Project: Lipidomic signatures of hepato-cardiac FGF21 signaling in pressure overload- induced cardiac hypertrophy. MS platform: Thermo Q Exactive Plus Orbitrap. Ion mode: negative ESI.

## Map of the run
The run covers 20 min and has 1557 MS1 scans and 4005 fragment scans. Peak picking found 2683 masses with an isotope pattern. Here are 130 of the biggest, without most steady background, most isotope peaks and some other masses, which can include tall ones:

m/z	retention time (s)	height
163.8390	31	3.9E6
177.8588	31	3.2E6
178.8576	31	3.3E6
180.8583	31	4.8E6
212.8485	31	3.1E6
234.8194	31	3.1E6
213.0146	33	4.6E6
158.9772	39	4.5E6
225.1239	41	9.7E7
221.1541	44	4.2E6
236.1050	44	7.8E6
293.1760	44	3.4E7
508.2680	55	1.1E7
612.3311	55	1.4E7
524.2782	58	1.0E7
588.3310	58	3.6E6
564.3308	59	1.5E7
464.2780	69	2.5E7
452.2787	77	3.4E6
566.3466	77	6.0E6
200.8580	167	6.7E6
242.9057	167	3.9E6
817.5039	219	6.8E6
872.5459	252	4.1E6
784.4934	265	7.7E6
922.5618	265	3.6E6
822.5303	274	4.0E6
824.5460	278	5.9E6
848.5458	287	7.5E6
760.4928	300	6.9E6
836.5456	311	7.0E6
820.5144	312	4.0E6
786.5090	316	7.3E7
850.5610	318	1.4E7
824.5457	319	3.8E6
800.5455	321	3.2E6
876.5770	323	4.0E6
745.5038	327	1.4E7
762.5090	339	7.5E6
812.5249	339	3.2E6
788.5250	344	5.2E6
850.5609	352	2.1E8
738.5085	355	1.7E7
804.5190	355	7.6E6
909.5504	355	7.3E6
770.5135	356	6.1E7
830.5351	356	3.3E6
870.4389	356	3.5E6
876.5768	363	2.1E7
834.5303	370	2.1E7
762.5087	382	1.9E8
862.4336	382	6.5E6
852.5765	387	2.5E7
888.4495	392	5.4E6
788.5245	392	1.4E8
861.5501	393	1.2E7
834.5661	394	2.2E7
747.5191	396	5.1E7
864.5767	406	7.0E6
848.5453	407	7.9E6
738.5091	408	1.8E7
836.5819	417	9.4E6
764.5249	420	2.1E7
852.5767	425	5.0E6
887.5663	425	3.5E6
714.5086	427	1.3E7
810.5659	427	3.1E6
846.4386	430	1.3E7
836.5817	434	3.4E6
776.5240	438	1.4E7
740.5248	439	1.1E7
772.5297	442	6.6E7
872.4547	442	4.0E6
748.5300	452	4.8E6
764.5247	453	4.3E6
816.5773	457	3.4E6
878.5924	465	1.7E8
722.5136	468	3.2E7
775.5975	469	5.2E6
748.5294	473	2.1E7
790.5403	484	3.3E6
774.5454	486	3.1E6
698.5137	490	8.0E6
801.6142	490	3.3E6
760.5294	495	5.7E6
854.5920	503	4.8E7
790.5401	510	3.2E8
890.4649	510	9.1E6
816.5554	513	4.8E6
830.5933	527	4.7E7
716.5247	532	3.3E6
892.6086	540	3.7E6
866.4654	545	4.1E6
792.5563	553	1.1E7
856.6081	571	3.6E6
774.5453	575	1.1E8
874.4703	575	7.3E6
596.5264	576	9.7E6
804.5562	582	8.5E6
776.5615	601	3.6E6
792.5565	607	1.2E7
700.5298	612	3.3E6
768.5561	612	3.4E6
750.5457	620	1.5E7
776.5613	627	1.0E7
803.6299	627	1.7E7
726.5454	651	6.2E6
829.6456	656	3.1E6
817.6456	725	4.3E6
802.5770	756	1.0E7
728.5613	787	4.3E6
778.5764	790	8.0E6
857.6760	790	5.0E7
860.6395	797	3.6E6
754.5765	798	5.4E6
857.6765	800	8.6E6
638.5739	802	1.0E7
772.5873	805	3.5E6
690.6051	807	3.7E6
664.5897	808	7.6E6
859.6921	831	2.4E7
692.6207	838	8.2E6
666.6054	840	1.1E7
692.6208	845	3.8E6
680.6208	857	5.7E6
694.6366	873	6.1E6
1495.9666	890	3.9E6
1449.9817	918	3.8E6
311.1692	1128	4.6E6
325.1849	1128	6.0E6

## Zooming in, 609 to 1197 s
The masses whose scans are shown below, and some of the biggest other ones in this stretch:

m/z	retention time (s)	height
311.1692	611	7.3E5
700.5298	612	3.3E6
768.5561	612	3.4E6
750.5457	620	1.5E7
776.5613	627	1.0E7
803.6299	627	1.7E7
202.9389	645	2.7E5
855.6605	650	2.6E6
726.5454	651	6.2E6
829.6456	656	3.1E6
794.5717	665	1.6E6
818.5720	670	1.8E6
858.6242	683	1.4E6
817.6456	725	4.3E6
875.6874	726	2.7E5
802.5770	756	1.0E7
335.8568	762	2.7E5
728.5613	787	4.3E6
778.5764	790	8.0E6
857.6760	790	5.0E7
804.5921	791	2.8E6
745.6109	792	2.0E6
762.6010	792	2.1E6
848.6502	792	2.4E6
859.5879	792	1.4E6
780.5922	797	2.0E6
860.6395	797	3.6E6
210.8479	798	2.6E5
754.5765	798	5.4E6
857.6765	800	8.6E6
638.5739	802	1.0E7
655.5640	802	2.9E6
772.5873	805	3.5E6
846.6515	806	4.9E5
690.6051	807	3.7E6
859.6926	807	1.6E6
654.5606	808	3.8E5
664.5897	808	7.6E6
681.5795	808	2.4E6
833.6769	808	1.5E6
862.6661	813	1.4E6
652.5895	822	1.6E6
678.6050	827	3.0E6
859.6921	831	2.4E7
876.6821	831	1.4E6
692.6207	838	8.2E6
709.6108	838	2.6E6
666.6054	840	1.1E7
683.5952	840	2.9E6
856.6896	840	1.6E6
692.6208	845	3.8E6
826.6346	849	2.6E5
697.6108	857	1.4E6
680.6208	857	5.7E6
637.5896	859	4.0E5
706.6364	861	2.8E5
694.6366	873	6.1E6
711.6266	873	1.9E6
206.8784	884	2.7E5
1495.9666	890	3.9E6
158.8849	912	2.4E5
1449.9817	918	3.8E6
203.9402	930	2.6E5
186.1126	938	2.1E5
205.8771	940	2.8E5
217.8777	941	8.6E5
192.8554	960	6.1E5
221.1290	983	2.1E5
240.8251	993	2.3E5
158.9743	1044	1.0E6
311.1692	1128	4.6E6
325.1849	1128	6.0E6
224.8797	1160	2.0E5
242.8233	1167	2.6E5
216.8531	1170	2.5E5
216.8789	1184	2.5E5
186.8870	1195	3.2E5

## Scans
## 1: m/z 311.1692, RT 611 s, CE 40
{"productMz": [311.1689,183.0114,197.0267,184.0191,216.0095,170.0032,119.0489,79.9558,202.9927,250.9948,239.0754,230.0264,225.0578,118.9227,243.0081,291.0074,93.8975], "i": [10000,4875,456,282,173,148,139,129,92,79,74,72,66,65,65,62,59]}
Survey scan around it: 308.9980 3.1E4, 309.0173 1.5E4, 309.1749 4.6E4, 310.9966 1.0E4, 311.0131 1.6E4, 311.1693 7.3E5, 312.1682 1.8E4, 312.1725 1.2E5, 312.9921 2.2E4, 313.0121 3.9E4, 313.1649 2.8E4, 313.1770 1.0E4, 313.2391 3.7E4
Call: Ion formula probably C17H27O3S-. The call may need more than this one scan. (p = 0.82).
Peaks:
- 311.1689 precursor
- 183.0114 C8H7O3S-
Chance of each structure for C17H28O3S [M-H]-:
- 0.09 4-undecan-3-ylbenzenesulfonic acid, CCCCCCCCC(CC)c1ccc(S(=O)(=O)O)cc1
- 0.08 4-undecan-6-ylbenzenesulfonic acid, CCCCCC(CCCCC)c1ccc(S(=O)(=O)O)cc1
- 0.05 C11-LAS, CCCCCCC(CCCC)c1ccc(S(=O)(=O)O)cc1
- 0.05 4-undecan-2-ylbenzenesulfonic acid, CCCCCCCCCC(C)c1ccc(S(=O)(=O)O)cc1
- 0.73 other

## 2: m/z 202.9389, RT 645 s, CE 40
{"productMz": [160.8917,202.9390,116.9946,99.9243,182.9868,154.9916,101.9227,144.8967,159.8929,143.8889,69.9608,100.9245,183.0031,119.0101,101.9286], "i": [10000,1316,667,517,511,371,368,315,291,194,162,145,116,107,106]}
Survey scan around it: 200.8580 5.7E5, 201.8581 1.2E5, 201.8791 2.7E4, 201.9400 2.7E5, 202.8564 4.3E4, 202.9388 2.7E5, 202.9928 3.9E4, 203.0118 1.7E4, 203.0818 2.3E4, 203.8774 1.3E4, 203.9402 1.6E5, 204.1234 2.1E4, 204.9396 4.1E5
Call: Reads as inorganic or metal-containing ion. (p = 0.80)

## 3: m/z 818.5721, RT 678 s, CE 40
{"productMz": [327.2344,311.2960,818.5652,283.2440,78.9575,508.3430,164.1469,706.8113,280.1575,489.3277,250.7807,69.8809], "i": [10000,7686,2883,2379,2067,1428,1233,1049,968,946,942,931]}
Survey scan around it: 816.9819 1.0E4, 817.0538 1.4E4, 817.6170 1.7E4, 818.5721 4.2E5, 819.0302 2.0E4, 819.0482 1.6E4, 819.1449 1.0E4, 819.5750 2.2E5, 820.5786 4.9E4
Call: Ion formula C47H81NO8P-; adduct and structure open.

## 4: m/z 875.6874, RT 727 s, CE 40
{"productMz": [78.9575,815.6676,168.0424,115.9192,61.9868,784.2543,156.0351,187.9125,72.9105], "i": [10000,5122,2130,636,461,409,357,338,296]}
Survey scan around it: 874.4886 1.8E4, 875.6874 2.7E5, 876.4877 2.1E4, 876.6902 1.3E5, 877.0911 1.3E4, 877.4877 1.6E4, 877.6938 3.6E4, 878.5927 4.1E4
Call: Ion formula probably C48H96N2O9P-. Some main peaks are unassigned, so the spectrum may be mixed.

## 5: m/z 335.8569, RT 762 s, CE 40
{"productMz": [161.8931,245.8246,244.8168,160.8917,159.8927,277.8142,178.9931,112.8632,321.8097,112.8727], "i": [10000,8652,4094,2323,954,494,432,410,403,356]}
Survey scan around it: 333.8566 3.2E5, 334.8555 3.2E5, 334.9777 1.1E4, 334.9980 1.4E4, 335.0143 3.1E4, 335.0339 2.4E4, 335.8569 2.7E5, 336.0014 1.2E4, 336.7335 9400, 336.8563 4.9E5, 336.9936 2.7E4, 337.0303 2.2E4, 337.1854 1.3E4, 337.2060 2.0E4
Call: Reads as inorganic or metal-containing ion. (p = 0.80)

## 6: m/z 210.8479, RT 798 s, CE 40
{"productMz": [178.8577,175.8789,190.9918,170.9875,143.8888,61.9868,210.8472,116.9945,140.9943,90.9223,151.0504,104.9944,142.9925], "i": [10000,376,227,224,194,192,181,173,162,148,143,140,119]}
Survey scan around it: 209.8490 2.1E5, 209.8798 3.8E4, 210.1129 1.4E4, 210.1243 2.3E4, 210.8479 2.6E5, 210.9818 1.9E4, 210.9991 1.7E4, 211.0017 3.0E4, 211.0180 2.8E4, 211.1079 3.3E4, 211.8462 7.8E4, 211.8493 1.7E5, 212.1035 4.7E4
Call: Reads as inorganic or metal-containing ion. (p = 0.80)

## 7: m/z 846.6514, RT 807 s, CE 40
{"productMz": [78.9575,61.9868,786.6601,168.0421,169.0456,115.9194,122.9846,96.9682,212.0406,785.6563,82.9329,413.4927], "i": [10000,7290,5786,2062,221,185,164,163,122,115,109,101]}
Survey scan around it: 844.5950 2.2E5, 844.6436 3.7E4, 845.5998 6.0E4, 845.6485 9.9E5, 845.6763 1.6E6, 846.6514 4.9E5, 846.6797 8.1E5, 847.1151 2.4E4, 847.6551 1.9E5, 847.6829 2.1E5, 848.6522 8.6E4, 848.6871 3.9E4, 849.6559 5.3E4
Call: Ion formula probably C47H91NO9P-. What was isolated is the M+2 isotope of that ion. The spectrum may be mixed.

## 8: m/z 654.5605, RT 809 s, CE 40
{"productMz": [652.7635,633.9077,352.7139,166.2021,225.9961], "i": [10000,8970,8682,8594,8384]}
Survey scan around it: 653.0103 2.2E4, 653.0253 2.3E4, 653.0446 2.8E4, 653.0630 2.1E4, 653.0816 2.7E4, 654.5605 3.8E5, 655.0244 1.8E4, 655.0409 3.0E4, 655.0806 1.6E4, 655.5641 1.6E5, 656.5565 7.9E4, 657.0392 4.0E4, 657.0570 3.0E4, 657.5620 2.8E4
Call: Reads as inorganic or metal-containing ion. (p = 0.65)

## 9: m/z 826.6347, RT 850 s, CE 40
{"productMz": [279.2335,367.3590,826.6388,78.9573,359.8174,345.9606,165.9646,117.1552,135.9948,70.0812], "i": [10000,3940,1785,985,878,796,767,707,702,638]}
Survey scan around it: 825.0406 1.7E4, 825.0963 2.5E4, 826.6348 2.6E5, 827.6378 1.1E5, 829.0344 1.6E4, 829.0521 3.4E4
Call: [M-H]- of PE 42:2, C47H90NO8P. A better scan would help confirm this. (p = 0.93).
Peaks:
- 826.6388 precursor
- 367.3590 C24H47O2-
- 279.2335 C18H31O2-

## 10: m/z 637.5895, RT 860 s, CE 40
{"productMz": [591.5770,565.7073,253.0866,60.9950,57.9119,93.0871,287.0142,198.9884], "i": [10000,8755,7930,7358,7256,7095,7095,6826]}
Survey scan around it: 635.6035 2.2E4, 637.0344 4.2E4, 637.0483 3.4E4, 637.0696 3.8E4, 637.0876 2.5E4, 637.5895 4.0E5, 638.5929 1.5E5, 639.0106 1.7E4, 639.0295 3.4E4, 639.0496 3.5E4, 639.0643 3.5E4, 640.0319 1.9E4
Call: Ion formula probably C39H77N2O4-. Some main peaks are unassigned, so the spectrum may be mixed.

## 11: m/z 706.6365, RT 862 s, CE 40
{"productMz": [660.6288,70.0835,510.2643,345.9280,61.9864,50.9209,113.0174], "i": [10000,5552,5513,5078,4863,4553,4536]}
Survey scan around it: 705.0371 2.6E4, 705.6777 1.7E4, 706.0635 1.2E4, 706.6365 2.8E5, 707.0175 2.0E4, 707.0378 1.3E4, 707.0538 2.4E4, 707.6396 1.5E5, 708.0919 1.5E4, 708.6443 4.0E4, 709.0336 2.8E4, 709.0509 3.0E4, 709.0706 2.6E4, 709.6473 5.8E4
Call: Ion formula probably C44H84NO5-. Some main peaks are unassigned, so the spectrum may be mixed.

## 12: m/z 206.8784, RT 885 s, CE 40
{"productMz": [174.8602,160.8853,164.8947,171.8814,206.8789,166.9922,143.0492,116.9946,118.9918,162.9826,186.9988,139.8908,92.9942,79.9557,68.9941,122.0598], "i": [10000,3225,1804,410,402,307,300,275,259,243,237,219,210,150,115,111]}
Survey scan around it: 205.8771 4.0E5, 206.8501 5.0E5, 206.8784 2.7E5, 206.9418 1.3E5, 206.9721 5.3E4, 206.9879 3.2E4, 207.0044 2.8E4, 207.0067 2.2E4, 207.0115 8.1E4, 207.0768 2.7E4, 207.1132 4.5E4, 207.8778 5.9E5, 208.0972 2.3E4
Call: Reads as inorganic or metal-containing ion. (p = 0.80) The spectrum may be mixed.

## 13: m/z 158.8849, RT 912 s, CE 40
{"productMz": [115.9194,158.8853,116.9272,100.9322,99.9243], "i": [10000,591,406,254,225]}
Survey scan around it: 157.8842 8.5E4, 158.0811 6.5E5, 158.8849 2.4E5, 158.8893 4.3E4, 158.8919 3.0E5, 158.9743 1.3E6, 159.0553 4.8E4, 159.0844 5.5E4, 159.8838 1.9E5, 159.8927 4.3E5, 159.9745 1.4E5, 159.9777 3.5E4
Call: Reads as inorganic or metal-containing ion. (p = 0.80) The spectrum may be mixed.

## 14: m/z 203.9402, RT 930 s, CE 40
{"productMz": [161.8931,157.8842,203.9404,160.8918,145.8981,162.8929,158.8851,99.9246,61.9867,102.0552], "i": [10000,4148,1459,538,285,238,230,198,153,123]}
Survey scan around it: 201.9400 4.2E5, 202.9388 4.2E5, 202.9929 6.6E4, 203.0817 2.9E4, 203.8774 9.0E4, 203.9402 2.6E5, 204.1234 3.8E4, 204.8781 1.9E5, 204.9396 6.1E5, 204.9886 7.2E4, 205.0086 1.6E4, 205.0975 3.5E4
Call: Reads as inorganic or metal-containing ion. (p = 0.80)

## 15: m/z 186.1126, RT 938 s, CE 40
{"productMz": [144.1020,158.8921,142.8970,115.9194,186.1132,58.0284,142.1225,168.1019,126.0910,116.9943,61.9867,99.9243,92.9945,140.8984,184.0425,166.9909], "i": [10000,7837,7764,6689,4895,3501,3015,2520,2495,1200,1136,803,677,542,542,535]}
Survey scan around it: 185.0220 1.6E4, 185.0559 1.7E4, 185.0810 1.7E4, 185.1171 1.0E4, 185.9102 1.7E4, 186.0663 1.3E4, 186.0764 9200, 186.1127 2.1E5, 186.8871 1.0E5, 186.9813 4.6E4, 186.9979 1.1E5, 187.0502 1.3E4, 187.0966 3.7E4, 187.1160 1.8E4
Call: Ion formula probably C9H16NO3-.

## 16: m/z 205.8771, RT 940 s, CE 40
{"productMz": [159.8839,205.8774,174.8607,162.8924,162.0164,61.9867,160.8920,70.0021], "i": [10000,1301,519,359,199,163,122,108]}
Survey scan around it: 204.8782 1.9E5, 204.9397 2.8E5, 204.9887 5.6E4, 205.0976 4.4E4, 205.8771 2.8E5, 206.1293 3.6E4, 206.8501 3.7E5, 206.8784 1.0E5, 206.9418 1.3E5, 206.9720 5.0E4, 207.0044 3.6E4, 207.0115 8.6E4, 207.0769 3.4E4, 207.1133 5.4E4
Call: Reads as inorganic or metal-containing ion. (p = 0.80)

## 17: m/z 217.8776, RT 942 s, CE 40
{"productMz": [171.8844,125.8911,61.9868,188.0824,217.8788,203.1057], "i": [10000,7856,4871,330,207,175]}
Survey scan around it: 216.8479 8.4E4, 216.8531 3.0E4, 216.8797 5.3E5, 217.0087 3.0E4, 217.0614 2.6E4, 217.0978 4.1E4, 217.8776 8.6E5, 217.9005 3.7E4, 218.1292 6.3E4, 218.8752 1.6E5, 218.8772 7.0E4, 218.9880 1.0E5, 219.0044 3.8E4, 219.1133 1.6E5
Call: Reads as inorganic or metal-containing ion. (p = 0.80)

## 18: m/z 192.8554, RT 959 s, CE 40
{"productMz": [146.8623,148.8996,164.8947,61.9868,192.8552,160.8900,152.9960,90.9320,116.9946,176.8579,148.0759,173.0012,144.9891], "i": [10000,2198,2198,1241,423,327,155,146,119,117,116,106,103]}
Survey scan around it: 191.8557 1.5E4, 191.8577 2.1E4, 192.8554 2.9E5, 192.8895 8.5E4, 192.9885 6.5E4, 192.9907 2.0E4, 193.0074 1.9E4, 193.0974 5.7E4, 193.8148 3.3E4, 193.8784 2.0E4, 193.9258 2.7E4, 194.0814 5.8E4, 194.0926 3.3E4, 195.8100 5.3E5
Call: Reads as inorganic or metal-containing ion. (p = 0.80)

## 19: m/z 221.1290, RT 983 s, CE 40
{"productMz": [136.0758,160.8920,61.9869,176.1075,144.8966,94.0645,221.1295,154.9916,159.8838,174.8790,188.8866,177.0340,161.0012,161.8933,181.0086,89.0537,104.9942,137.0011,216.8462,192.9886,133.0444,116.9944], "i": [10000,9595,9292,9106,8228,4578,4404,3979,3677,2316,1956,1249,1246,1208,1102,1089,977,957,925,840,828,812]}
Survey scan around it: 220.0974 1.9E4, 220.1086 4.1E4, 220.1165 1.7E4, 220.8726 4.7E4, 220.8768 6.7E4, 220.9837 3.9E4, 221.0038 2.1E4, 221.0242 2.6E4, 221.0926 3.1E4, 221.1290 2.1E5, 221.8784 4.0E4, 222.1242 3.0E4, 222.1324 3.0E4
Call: Mass differences fit CH3NO to 176.1075. No confident formula. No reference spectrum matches. The spectrum may be mixed.

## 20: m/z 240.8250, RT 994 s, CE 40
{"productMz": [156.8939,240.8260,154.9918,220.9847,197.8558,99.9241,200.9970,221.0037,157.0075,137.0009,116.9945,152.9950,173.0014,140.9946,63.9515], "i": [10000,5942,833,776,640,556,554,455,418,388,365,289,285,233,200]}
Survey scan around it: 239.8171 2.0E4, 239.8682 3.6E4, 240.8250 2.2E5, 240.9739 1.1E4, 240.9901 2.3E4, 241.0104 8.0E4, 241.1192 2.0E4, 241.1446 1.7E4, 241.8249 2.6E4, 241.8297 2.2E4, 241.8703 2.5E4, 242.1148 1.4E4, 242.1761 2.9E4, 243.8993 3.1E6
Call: Reads as inorganic or metal-containing ion. (p = 0.80)

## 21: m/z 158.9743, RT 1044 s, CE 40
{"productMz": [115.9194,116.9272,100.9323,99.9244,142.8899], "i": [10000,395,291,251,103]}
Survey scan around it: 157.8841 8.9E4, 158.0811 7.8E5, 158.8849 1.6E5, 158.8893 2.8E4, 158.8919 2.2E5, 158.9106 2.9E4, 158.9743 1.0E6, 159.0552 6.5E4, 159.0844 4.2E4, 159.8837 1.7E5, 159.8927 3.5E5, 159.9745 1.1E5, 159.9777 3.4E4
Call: Reads as inorganic or metal-containing ion. (p = 0.80)

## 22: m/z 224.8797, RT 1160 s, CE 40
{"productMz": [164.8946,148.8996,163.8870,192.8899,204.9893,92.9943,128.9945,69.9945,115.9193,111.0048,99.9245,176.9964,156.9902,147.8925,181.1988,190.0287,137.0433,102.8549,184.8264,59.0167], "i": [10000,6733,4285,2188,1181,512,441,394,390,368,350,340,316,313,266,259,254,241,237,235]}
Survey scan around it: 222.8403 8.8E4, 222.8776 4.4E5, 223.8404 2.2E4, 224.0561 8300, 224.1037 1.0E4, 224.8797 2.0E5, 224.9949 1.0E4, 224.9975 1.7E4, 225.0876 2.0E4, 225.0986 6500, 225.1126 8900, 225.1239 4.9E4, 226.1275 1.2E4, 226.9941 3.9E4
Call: Reads as inorganic or metal-containing ion. (p = 0.80)

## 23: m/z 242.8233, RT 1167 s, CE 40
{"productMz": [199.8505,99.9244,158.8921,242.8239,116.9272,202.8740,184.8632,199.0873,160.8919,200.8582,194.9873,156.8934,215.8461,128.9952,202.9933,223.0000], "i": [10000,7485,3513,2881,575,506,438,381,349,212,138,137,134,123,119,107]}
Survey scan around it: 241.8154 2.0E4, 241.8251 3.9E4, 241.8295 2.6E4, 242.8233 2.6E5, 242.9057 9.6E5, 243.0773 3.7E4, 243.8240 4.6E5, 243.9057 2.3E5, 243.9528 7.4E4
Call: Reads as inorganic or metal-containing ion. (p = 0.80) The spectrum may be mixed.

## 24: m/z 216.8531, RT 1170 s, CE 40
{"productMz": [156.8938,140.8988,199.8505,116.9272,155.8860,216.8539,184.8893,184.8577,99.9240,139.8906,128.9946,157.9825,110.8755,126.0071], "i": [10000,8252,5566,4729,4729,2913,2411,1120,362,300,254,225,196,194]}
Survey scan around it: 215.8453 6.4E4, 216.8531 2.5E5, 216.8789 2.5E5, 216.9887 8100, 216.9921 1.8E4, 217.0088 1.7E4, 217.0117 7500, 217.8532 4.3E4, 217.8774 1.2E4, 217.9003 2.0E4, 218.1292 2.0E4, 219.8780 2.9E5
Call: Reads as inorganic or metal-containing ion. (p = 0.80) The spectrum may be mixed.

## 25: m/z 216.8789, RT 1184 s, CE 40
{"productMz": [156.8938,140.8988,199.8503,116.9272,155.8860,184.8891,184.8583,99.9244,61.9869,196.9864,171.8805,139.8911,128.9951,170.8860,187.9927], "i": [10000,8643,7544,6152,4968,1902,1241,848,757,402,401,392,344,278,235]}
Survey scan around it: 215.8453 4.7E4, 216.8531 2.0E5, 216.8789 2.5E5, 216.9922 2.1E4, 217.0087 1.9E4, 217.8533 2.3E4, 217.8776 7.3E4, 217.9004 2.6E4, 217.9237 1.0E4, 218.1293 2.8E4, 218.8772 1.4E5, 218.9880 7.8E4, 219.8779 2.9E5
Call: Reads as inorganic or metal-containing ion. (p = 0.80)

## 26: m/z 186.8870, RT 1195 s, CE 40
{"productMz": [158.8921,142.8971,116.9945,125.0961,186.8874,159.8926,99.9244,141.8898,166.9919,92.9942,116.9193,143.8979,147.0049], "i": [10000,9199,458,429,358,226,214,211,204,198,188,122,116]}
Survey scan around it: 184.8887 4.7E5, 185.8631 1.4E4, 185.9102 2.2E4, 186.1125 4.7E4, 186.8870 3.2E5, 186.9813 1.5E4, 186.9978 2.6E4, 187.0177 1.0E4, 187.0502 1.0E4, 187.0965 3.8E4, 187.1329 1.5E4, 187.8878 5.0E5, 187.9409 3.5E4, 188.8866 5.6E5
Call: Reads as inorganic or metal-containing ion. (p = 0.80)

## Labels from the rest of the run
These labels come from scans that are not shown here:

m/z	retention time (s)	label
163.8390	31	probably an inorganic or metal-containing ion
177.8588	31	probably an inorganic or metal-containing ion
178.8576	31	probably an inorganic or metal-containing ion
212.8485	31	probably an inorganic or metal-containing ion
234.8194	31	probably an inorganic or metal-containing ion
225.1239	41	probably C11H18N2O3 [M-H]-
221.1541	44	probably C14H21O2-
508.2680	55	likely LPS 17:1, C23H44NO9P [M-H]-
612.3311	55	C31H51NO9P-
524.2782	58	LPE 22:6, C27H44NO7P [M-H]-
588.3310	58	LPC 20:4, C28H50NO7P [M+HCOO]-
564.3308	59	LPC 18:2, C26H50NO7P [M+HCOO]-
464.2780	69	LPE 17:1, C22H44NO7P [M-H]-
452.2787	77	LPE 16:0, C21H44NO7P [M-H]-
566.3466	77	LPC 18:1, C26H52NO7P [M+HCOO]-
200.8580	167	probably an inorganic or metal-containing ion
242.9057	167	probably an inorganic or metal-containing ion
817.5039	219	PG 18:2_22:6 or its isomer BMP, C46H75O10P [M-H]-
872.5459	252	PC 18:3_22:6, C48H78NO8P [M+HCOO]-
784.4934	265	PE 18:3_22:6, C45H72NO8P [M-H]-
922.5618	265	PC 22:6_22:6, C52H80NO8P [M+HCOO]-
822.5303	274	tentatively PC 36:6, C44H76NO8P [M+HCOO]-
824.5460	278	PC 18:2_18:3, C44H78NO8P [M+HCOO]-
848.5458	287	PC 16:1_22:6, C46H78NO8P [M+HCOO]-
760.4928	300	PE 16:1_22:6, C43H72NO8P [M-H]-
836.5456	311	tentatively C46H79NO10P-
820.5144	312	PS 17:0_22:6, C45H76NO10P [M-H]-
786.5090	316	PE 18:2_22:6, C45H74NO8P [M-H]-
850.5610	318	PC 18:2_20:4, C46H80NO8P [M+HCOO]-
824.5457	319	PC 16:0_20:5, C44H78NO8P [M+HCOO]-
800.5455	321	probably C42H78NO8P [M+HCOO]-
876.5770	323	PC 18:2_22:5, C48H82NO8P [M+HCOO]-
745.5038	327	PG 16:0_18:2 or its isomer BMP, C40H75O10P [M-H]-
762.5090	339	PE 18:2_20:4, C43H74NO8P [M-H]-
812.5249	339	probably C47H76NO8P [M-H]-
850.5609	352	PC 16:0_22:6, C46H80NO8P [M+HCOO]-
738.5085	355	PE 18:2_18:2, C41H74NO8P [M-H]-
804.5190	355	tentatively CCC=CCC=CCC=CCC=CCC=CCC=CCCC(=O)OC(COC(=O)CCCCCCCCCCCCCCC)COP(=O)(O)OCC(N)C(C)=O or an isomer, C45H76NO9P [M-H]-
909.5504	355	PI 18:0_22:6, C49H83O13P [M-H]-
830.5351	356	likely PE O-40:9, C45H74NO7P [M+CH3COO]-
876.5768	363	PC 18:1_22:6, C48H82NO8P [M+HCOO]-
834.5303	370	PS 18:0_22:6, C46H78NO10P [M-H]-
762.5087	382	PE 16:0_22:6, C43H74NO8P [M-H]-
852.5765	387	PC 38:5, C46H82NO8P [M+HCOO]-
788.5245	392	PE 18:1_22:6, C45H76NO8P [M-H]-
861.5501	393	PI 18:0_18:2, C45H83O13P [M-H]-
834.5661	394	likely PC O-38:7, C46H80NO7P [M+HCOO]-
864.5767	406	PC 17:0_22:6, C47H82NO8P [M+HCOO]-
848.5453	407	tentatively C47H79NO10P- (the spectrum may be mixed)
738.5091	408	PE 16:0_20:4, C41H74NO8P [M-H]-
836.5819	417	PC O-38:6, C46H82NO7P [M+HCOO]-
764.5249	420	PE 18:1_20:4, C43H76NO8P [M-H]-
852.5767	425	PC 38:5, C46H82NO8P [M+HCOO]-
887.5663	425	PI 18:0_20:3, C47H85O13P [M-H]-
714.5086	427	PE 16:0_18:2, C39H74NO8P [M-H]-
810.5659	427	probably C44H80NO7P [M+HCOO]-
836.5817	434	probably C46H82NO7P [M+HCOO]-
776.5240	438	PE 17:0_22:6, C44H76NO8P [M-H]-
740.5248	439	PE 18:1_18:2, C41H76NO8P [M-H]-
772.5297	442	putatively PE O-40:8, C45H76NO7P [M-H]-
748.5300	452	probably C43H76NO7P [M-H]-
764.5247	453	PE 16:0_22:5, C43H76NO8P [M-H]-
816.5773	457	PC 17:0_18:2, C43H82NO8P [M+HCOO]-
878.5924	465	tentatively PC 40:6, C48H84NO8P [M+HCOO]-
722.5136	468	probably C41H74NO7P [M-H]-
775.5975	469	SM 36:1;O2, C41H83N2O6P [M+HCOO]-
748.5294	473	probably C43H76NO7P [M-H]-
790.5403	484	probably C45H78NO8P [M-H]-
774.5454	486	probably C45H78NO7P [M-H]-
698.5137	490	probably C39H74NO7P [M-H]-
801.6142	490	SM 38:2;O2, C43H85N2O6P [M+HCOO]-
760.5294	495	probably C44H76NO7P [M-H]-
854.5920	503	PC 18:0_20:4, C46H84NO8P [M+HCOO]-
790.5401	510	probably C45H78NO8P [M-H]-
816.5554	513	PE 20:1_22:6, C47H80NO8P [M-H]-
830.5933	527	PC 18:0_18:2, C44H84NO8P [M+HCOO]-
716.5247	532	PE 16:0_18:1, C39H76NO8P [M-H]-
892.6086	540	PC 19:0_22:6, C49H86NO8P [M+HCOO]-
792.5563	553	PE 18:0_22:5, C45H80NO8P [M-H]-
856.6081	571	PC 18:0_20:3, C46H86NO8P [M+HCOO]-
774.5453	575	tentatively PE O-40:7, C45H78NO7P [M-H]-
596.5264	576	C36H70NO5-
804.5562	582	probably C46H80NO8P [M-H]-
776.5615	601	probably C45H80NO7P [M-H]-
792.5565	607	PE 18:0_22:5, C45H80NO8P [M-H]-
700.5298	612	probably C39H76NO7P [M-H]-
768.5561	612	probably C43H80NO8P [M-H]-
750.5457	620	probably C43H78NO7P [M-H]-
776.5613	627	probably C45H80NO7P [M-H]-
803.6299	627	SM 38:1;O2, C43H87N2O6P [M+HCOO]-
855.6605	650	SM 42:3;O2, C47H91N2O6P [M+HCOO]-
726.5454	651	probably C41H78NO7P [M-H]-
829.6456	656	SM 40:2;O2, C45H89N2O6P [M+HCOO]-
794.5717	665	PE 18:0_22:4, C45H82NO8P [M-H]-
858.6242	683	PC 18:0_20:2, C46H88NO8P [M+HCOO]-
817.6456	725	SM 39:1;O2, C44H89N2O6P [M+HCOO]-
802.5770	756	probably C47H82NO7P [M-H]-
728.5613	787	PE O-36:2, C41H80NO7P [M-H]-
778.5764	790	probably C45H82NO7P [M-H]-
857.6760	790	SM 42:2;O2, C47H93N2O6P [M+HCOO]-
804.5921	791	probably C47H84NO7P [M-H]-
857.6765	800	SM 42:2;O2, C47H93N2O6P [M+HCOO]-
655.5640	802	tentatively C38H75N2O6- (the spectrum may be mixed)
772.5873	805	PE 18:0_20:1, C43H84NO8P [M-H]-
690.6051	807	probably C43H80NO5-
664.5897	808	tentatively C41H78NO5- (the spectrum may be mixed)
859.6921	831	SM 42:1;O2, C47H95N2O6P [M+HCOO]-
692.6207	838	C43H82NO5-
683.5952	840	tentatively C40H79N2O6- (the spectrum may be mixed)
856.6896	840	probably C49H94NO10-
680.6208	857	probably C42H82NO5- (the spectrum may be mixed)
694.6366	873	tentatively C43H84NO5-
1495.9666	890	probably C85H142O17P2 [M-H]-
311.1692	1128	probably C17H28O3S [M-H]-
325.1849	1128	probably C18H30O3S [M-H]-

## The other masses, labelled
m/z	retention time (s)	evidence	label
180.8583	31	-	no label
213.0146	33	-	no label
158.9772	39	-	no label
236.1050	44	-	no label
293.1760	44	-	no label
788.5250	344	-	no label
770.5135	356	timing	probably [M-H]- of the molecule that gives 830.5351 (likely PE O-40:9)
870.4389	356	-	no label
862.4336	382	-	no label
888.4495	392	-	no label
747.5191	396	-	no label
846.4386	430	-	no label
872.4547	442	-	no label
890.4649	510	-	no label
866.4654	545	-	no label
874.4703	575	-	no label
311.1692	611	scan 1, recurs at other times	tentatively C17H27O3S- (perhaps background, or a peak's tail)
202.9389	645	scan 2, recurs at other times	probably an inorganic or metal-containing ion (perhaps background, or a peak's tail)
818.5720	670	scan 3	probably C47H81NO8P-
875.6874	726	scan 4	tentatively C48H96N2O9P- (the spectrum may be mixed)
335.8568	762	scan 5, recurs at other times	probably an inorganic or metal-containing ion (perhaps background, or a peak's tail)
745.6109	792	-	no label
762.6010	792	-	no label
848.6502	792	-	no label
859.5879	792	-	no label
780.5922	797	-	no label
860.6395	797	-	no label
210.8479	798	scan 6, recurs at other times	probably an inorganic or metal-containing ion (perhaps background, or a peak's tail)
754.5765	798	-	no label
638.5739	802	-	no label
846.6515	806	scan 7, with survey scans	probably an isotope peak of 845.6485
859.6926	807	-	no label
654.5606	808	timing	probably [M+Cl]- of the molecule that gives 664.5897 (tentatively C40H77NO3)
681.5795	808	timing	probably [M+NO3]- of the molecule that gives 664.5897 (tentatively C40H77NO3)
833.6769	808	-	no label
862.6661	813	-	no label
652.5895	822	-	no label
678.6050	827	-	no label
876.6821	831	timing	probably [M+NO3]- of the molecule that gives 859.6921 (SM 42:1;O2)
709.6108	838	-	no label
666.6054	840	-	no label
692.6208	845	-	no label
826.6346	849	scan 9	likely PE 42:2, C47H90NO8P [M-H]-
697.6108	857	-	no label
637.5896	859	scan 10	tentatively C39H77N2O4- (the spectrum may be mixed)
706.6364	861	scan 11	tentatively C44H84NO5- (the spectrum may be mixed)
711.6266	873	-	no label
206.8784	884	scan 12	probably an inorganic or metal-containing ion
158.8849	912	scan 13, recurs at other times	probably an inorganic or metal-containing ion (perhaps background, or a peak's tail)
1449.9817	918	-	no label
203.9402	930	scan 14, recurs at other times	probably an inorganic or metal-containing ion (perhaps background, or a peak's tail)
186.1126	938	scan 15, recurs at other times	tentatively C9H16NO3- (perhaps background, or a peak's tail)
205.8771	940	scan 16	probably an inorganic or metal-containing ion
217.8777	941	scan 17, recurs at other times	probably an inorganic or metal-containing ion (perhaps background, or a peak's tail)
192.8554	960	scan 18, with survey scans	probably an isotope peak of 190.8583
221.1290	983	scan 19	no label
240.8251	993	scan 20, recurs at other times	probably an inorganic or metal-containing ion (perhaps background, or a peak's tail)
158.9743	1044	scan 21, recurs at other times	probably an inorganic or metal-containing ion (perhaps background, or a peak's tail)
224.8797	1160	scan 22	probably an inorganic or metal-containing ion
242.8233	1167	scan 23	probably an inorganic or metal-containing ion
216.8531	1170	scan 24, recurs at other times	probably an inorganic or metal-containing ion (perhaps background, or a peak's tail)
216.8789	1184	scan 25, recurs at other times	probably an inorganic or metal-containing ion (perhaps background, or a peak's tail)
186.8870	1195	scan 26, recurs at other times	probably an inorganic or metal-containing ion (perhaps background, or a peak's tail)

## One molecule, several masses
- At 356 s, 2 masses probably come from one molecule, likely PE O-40:9 (C45H74NO7P): 830.5351 [M+CH3COO]- and 770.5135 [M-H]-.
- At 808 s, 3 masses probably come from one molecule, C40H77NO3: 664.5897 [M+HCOO]-, 654.5606 [M+Cl]- and 681.5795 [M+NO3]-.
- At 831 s, 2 masses probably come from one molecule, SM 42:1;O2 (C47H95N2O6P): 859.6921 [M+HCOO]- and 876.6821 [M+NO3]-.